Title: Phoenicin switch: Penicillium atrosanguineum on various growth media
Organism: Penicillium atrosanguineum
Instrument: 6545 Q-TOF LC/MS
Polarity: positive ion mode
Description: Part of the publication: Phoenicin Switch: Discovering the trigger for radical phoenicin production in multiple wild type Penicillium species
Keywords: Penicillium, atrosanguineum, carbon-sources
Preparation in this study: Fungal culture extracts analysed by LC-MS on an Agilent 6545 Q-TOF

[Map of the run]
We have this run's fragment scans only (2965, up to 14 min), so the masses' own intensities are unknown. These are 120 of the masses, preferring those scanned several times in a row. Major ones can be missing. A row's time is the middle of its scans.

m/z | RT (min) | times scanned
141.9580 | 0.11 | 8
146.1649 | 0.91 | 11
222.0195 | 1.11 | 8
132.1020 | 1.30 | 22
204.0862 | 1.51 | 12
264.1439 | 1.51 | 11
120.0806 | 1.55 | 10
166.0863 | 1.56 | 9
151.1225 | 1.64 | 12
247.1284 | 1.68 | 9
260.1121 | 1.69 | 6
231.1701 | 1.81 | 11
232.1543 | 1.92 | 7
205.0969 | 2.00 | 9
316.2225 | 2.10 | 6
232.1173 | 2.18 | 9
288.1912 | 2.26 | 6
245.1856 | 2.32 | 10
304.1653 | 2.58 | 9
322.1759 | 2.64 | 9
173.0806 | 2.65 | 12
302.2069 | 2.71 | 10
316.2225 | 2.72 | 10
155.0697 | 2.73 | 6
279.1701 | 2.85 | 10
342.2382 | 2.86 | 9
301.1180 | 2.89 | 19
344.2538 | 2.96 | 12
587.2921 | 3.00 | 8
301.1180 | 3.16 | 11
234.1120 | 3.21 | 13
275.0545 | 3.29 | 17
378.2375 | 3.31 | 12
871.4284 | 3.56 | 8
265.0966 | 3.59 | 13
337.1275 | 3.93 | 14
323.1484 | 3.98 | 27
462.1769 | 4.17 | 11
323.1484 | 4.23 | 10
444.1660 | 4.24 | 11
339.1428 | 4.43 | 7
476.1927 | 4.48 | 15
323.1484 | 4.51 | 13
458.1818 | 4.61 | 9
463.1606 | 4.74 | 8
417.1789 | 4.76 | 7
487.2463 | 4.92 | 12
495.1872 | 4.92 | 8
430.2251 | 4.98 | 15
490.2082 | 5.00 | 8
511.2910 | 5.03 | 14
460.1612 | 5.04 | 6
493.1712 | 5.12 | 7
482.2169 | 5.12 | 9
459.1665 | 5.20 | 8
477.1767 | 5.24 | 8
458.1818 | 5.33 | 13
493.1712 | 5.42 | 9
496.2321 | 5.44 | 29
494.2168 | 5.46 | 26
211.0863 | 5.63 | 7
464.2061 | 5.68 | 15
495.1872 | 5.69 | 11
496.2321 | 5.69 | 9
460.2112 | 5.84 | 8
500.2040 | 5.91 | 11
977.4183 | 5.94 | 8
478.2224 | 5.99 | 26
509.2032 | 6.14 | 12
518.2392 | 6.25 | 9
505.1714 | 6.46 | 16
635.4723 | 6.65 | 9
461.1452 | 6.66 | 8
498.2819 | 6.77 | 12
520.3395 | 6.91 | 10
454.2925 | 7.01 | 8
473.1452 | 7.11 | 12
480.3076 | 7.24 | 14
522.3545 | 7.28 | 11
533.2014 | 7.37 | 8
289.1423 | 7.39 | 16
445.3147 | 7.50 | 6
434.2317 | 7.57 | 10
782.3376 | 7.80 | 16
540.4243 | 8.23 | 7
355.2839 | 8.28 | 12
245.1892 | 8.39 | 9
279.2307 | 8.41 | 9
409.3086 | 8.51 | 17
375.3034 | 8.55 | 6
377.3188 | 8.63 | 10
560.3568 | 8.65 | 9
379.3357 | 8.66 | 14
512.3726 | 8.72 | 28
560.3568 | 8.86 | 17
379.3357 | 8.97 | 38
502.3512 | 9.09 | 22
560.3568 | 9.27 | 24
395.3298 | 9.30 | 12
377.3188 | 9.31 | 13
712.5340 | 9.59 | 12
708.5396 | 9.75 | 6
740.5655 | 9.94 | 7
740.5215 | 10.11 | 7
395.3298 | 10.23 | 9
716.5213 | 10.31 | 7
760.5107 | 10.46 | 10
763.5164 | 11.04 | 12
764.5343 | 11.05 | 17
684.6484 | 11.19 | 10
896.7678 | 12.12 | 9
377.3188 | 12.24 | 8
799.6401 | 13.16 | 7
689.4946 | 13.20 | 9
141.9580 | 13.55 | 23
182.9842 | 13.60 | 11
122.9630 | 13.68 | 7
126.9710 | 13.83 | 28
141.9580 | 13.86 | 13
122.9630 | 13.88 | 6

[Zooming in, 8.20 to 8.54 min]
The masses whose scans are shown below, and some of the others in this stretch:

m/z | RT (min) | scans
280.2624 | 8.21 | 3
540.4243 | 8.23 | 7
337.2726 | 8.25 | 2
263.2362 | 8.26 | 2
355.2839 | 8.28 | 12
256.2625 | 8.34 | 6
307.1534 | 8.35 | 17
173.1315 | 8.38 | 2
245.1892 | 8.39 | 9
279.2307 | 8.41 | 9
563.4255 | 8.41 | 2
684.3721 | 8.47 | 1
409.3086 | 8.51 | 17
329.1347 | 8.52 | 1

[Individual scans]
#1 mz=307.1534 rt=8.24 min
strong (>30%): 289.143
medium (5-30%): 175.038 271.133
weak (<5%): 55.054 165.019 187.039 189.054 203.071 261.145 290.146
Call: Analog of Citrinin (CC1=c2c(C)c(O)c(C(=O)O)c(O)c2=COC1C); mass difference +56.0626, +C4H8. That gives C17H22O5 ([M+H]+). The formula is firmer than the structure.
Assigned peaks: 175.038 C10H7O3+ (loss of C7H16O2); 189.054 C11H9O3+ (loss of C6H14O2); 271.133 C17H19O3+ (loss of 2 H2O); 289.143 C17H21O4+ (loss of H2O)

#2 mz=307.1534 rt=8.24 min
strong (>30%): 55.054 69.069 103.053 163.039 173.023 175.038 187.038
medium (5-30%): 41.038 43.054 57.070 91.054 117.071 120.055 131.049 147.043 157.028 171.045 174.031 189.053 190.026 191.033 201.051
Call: C17H23O5+; most likely C17H22O5 as [M+H]+. No structure assigned.
Assigned peaks: 41.038 C3H5+; 43.054 C3H7+; 55.054 C4H7+; 57.070 C4H9+; 69.069 C5H9+; 91.054 C7H7+; 103.053 C8H7+; 131.049 C9H7O+ (loss of C8H16O4); 147.043 C9H7O2+ (loss of C8H16O3); 163.039 C9H7O3+ (loss of C8H16O2); 174.031 C10H6O3+•; 175.038 C10H7O3+ (loss of C7H16O2); 190.026 C10H6O4+•; 191.033 C10H7O4+ (loss of C7H16O)
Ranked candidates for C17H22O5 [M+H]+: CCCCCCCC1CC2=CC(=O)C(C(=O)O)=C(O)C2=CO1, p=0.15; not listed, p=0.85

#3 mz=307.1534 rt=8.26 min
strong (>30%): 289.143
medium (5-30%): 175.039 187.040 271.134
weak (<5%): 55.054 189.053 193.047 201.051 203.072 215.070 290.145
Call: C17H23O5+; most likely C17H22O5 as [M+H]+. No structure assigned.
Assigned peaks: 175.039 C10H7O3+ (loss of C7H16O2); 271.134 C17H19O3+ (loss of 2 H2O); 289.143 C17H21O4+ (loss of H2O)

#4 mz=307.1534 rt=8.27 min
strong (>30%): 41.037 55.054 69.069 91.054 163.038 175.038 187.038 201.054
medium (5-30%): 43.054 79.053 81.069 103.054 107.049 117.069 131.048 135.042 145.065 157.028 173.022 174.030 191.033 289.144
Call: C17H23O5+; most likely C17H22O5 as [M+H]+. No structure assigned.
Assigned peaks: 43.054 C3H7+; 55.054 C4H7+; 81.069 C6H9+; 91.054 C7H7+; 103.054 C8H7+; 107.049 C7H7O+; 117.069 C9H9+ (loss of C8H14O5); 131.048 C9H7O+ (loss of C8H16O4); 145.065 C10H9O+ (loss of C7H14O4); 174.030 C10H6O3+•; 175.038 C10H7O3+ (loss of C7H16O2); 191.033 C10H7O4+ (loss of C7H16O); 289.144 C17H21O4+ (loss of H2O)
Ranked candidates for C17H22O5 [M+H]+: CCCCCCCC1CC2=CC(=O)C(C(=O)O)=C(O)C2=CO1, p=0.15; not listed, p=0.85

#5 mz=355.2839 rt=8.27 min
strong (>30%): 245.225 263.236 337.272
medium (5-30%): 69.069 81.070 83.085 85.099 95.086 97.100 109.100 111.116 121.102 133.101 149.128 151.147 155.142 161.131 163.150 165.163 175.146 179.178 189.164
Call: C21H38O4, seen as [M+H]+: MG 18:2.
Assigned peaks: 81.070 C6H9+; 83.085 C6H11+; 95.086 C7H11+; 109.100 C8H13+; 111.116 C8H15+; 133.101 C10H13+; 155.142 C10H19O+; 165.163 C12H21+ (loss of C9H18O4); 189.164 C14H21+; 245.225 C18H29+; 263.236 C18H31O+ (loss of C3H8O3); 337.272 C21H37O3+ (loss of H2O)

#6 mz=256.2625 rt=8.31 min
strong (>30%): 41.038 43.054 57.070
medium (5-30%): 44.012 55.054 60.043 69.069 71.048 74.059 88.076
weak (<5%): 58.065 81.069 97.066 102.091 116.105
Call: C16H34NO+; most likely C16H33NO as [M+H]+. No structure assigned.
Assigned peaks: 41.038 C3H5+; 43.054 C3H7+; 44.012 CH2NO+; 55.054 C4H7+; 57.070 C4H9+ (loss of C12H25NO); 71.048 C4H7O+ (loss of C12H27N); 74.059 C3H8NO+ (loss of C13H26); 88.076 C4H10NO+ (loss of C12H24)

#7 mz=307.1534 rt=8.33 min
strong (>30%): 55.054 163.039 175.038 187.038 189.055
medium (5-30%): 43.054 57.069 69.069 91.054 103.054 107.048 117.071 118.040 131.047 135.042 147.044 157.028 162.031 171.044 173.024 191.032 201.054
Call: C17H23O5+; most likely C17H22O5 as [M+H]+. No structure assigned.
Assigned peaks: 43.054 C3H7+; 55.054 C4H7+; 57.069 C4H9+; 69.069 C5H9+; 91.054 C7H7+; 103.054 C8H7+; 107.048 C7H7O+; 147.044 C9H7O2+ (loss of C8H16O3); 162.031 C9H6O3+•; 163.039 C9H7O3+ (loss of C8H16O2); 175.038 C10H7O3+ (loss of C7H16O2); 189.055 C11H9O3+ (loss of C6H14O2)
Ranked candidates for C17H22O5 [M+H]+: CCCCCCCC1CC2=CC(=O)C(C(=O)O)=C(O)C2=CO1, p=0.15; not listed, p=0.85

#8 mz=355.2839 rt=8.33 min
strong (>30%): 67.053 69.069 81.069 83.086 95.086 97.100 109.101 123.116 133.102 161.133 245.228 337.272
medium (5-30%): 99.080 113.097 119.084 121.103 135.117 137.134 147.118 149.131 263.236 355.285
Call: C21H39O4+; most likely C21H38O4 as [M+H]+. No structure assigned. Class: Fatty Acyls.
Assigned peaks: 69.069 C5H9+; 81.069 C6H9+; 83.086 C6H11+; 95.086 C7H11+; 97.100 C7H13+; 99.080 C6H11O+; 109.101 C8H13+; 113.097 C7H13O+; 123.116 C9H15+; 133.102 C10H13+; 135.117 C10H15+; 263.236 C18H31O+ (loss of C3H8O3); 337.272 C21H37O3+ (loss of H2O); 355.285 C21H39O4+ precursor

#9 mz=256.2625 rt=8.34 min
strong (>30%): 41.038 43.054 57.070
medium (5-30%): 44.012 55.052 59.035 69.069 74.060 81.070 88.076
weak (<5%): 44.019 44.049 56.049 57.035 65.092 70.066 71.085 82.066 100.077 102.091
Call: Composition C16H34NO+; not identified further.
Assigned peaks: 41.038 C3H5+; 43.054 C3H7+; 57.070 C4H9+ (loss of C12H25NO); 74.060 C3H8NO+ (loss of C13H26); 81.070 C6H9+; 88.076 C4H10NO+ (loss of C12H24)

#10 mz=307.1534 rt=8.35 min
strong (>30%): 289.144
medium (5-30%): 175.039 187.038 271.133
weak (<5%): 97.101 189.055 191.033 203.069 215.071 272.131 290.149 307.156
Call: C17H23O5+; most likely C17H22O5 as [M+H]+. No structure assigned.
Assigned peaks: 175.039 C10H7O3+ (loss of C7H16O2); 189.055 C11H9O3+ (loss of C6H14O2); 271.133 C17H19O3+ (loss of 2 H2O); 289.144 C17H21O4+ (loss of H2O); 307.156 C17H23O5+ precursor

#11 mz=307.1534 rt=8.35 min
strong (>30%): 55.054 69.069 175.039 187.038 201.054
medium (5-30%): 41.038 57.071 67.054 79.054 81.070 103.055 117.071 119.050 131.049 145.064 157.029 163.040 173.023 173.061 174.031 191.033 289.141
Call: C17H23O5+; most likely C17H22O5 as [M+H]+. No structure assigned.
Assigned peaks: 41.038 C3H5+; 55.054 C4H7+; 57.071 C4H9+; 67.054 C5H7+; 69.069 C5H9+; 79.054 C6H7+; 81.070 C6H9+; 103.055 C8H7+; 119.050 C8H7O+ (loss of C9H16O4); 131.049 C9H7O+ (loss of C8H16O4); 145.064 C10H9O+ (loss of C7H14O4); 174.031 C10H6O3+•; 175.039 C10H7O3+ (loss of C7H16O2); 191.033 C10H7O4+ (loss of C7H16O)
Ranked candidates for C17H22O5 [M+H]+: CCCCCCCC1CC2=CC(=O)C(C(=O)O)=C(O)C2=CO1, p=0.15; not listed, p=0.85

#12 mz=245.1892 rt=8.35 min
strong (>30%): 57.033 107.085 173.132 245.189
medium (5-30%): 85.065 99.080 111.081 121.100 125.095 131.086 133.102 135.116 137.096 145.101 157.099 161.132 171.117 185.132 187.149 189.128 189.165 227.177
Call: Composition C17H25O+; not identified further.
Assigned peaks: 57.033 C3H5O+ (loss of C14H20); 85.065 C5H9O+ (loss of C12H16); 99.080 C6H11O+ (loss of C11H14); 107.085 C8H11+ (loss of C9H14O); 111.081 C7H11O+ (loss of C10H14); 121.100 C9H13+ (loss of C8H12O); 125.095 C8H13O+ (loss of C9H12); 133.102 C10H13+ (loss of C7H12O); 135.116 C10H15+ (loss of C7H10O); 137.096 C9H13O+ (loss of C8H12); 145.101 C11H13+ (loss of C6H12O); 161.132 C12H17+ (loss of C5H8O); 171.117 C13H15+ (loss of C4H10O); 173.132 C13H17+ (loss of C4H8O); 185.132 C14H17+ (loss of C3H8O); 189.128 C13H17O+ (loss of C4H8); 245.189 C17H25O+ precursor

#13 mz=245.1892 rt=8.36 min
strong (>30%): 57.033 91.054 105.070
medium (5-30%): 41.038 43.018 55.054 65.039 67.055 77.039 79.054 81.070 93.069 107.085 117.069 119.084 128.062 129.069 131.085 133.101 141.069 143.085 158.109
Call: C17H25O+; most likely C17H24O as [M+H]+. No structure assigned.
Assigned peaks: 41.038 C3H5+; 43.018 C2H3O+; 55.054 C4H7+ (loss of C13H18O); 57.033 C3H5O+ (loss of C14H20); 65.039 C5H5+ (loss of C12H20O); 67.055 C5H7+ (loss of C12H18O); 77.039 C6H5+ (loss of C11H20O); 79.054 C6H7+ (loss of C11H18O); 81.070 C6H9+ (loss of C11H16O); 91.054 C7H7+ (loss of C10H18O); 93.069 C7H9+ (loss of C10H16O); 105.070 C8H9+ (loss of C9H16O); 107.085 C8H11+ (loss of C9H14O); 117.069 C9H9+ (loss of C8H16O); 119.084 C9H11+ (loss of C8H14O); 128.062 C10H8+•; 129.069 C10H9+ (loss of C7H16O); 131.085 C10H11+ (loss of C7H14O); 133.101 C10H13+ (loss of C7H12O); 143.085 C11H11+ (loss of C6H14O)

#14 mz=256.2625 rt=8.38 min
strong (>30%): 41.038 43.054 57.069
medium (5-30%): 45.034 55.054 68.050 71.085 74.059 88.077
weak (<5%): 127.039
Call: Composition C16H34NO+; not identified further.
Assigned peaks: 41.038 C3H5+; 43.054 C3H7+; 45.034 C2H5O+; 55.054 C4H7+; 57.069 C4H9+ (loss of C12H25NO); 68.050 C4H6N+; 71.085 C5H11+ (loss of C11H23NO)

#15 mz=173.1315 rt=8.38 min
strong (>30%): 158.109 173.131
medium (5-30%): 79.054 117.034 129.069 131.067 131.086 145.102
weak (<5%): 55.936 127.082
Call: Best ion formula, uncertain: C13H17+. A better scan would help confirm this.

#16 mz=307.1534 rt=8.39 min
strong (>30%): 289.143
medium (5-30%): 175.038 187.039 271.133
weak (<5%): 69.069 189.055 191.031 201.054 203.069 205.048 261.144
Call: C17H23O5+; most likely C17H22O5 as [M+H]+. No structure assigned.
Assigned peaks: 175.038 C10H7O3+ (loss of C7H16O2); 271.133 C17H19O3+ (loss of 2 H2O); 289.143 C17H21O4+ (loss of H2O)

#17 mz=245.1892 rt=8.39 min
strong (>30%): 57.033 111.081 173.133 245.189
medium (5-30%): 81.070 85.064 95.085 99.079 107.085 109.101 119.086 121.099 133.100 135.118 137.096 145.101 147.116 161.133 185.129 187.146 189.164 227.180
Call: Composition C17H25O+; not identified further.
Assigned peaks: 57.033 C3H5O+ (loss of C14H20); 81.070 C6H9+ (loss of C11H16O); 85.064 C5H9O+ (loss of C12H16); 95.085 C7H11+ (loss of C10H14O); 107.085 C8H11+ (loss of C9H14O); 109.101 C8H13+ (loss of C9H12O); 111.081 C7H11O+ (loss of C10H14); 119.086 C9H11+ (loss of C8H14O); 137.096 C9H13O+ (loss of C8H12); 145.101 C11H13+ (loss of C6H12O); 147.116 C11H15+ (loss of C6H10O); 173.133 C13H17+ (loss of C4H8O); 189.164 C14H21+ (loss of C3H4O); 227.180 C17H23+ (loss of H2O); 245.189 C17H25O+ precursor

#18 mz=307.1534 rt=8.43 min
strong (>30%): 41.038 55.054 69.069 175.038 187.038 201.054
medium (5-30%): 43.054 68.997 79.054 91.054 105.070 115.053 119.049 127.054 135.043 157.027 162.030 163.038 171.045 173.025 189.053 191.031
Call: C17H23O5+; most likely C17H22O5 as [M+H]+. No structure assigned.
Assigned peaks: 41.038 C3H5+; 43.054 C3H7+; 55.054 C4H7+; 68.997 C3HO2+; 69.069 C5H9+; 79.054 C6H7+; 91.054 C7H7+; 105.070 C8H9+; 115.053 C9H7+ (loss of C8H16O5); 119.049 C8H7O+ (loss of C9H16O4); 127.054 C10H7+ (loss of C7H16O5); 135.043 C8H7O2+ (loss of C9H16O3); 162.030 C9H6O3+•; 163.038 C9H7O3+ (loss of C8H16O2); 175.038 C10H7O3+ (loss of C7H16O2)
Ranked candidates for C17H22O5 [M+H]+: CCCCCCCC1CC2=CC(=O)C(C(=O)O)=C(O)C2=CO1, p=0.15; not listed, p=0.85

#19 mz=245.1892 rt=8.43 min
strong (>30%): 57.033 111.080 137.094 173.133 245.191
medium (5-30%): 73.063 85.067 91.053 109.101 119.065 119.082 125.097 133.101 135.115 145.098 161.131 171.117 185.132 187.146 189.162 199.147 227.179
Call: Composition C17H25O+; not identified further.
Assigned peaks: 57.033 C3H5O+ (loss of C14H20); 91.053 C7H7+ (loss of C10H18O); 109.101 C8H13+ (loss of C9H12O); 111.080 C7H11O+ (loss of C10H14); 133.101 C10H13+ (loss of C7H12O); 171.117 C13H15+ (loss of C4H10O); 173.133 C13H17+ (loss of C4H8O); 185.132 C14H17+ (loss of C3H8O); 199.147 C15H19+ (loss of C2H6O); 227.179 C17H23+ (loss of H2O); 245.191 C17H25O+ precursor

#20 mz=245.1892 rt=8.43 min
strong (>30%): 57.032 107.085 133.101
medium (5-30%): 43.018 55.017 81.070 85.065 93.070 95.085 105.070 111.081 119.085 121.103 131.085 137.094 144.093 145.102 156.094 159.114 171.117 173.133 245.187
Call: Best ion formula, uncertain: C17H25O+.
Assigned peaks: 43.018 C2H3O+; 57.032 C3H5O+ (loss of C14H20); 81.070 C6H9+ (loss of C11H16O); 85.065 C5H9O+ (loss of C12H16); 93.070 C7H9+ (loss of C10H16O); 95.085 C7H11+ (loss of C10H14O); 105.070 C8H9+ (loss of C9H16O); 107.085 C8H11+ (loss of C9H14O); 111.081 C7H11O+ (loss of C10H14); 119.085 C9H11+ (loss of C8H14O); 131.085 C10H11+ (loss of C7H14O); 133.101 C10H13+ (loss of C7H12O); 171.117 C13H15+ (loss of C4H10O); 173.133 C13H17+ (loss of C4H8O); 245.187 C17H25O+ precursor

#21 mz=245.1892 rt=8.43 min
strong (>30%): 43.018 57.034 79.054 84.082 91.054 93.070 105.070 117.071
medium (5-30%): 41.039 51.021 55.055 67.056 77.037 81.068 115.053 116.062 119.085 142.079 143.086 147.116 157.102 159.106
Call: By mass alone: 147.116 C11H15+, 119.085 C9H11+, 105.070 C8H9+, 93.070 C7H9+, 91.054 C7H7+, 79.054 C6H7+, 57.034 C3H5O+, 55.055 C4H7+, 43.018 C2H3O+, 41.039 C3H5+. Possible markers: 91.054 (benzyl or tropylium).

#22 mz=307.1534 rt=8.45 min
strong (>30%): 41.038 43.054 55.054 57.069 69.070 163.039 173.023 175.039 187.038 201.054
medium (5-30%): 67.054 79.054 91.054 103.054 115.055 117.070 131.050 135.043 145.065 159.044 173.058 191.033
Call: C17H23O5+; most likely C17H22O5 as [M+H]+. No structure assigned.
Assigned peaks: 41.038 C3H5+; 43.054 C3H7+; 55.054 C4H7+; 67.054 C5H7+; 69.070 C5H9+; 79.054 C6H7+; 91.054 C7H7+; 103.054 C8H7+; 115.055 C9H7+ (loss of C8H16O5); 117.070 C9H9+ (loss of C8H14O5); 131.050 C9H7O+ (loss of C8H16O4); 145.065 C10H9O+ (loss of C7H14O4); 159.044 C10H7O2+ (loss of C7H16O3); 163.039 C9H7O3+ (loss of C8H16O2); 175.039 C10H7O3+ (loss of C7H16O2); 191.033 C10H7O4+ (loss of C7H16O)
Ranked candidates for C17H22O5 [M+H]+: CCCCCCCC1CC2=CC(=O)C(C(=O)O)=C(O)C2=CO1, p=0.15; not listed, p=0.85

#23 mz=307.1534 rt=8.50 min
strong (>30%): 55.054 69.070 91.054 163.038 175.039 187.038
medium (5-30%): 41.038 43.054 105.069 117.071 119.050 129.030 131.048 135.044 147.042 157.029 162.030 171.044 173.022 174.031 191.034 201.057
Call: Best ion formula, uncertain: C17H23O5+. A better scan would help confirm this.
Assigned peaks: 41.038 C3H5+; 43.054 C3H7+; 55.054 C4H7+; 69.070 C5H9+; 91.054 C7H7+; 105.069 C8H9+; 135.044 C8H7O2+ (loss of C9H16O3); 163.038 C9H7O3+ (loss of C8H16O2); 174.031 C10H6O3+•; 175.039 C10H7O3+ (loss of C7H16O2); 191.034 C10H7O4+ (loss of C7H16O)

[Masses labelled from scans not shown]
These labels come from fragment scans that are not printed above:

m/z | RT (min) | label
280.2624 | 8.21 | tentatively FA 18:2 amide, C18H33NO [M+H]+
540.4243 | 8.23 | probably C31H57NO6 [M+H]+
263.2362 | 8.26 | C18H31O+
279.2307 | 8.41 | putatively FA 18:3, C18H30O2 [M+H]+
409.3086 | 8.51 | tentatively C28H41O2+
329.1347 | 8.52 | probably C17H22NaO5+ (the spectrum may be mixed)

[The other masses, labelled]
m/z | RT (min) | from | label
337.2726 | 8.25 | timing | probably [M+H-H2O]+ of the molecule that gives 355.2839 (putatively MG 18:2)
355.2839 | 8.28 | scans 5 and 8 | putatively MG 18:2, C21H38O4 [M+H]+
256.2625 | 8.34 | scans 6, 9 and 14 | probably C16H33NO [M+H]+
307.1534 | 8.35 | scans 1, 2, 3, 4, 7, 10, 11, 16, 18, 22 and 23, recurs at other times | probably C17H22O5 [M+H]+ (perhaps background, or a peak's tail)
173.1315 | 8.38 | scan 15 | tentatively C13H17+
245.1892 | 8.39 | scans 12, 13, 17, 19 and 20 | probably C17H24O [M+H]+
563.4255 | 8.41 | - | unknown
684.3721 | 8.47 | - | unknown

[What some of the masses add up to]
- At 8.28 min, 2 masses probably come from one molecule, putatively MG 18:2 (C21H38O4): 355.2839 [M+H]+ and 337.2726 [M+H-H2O]+.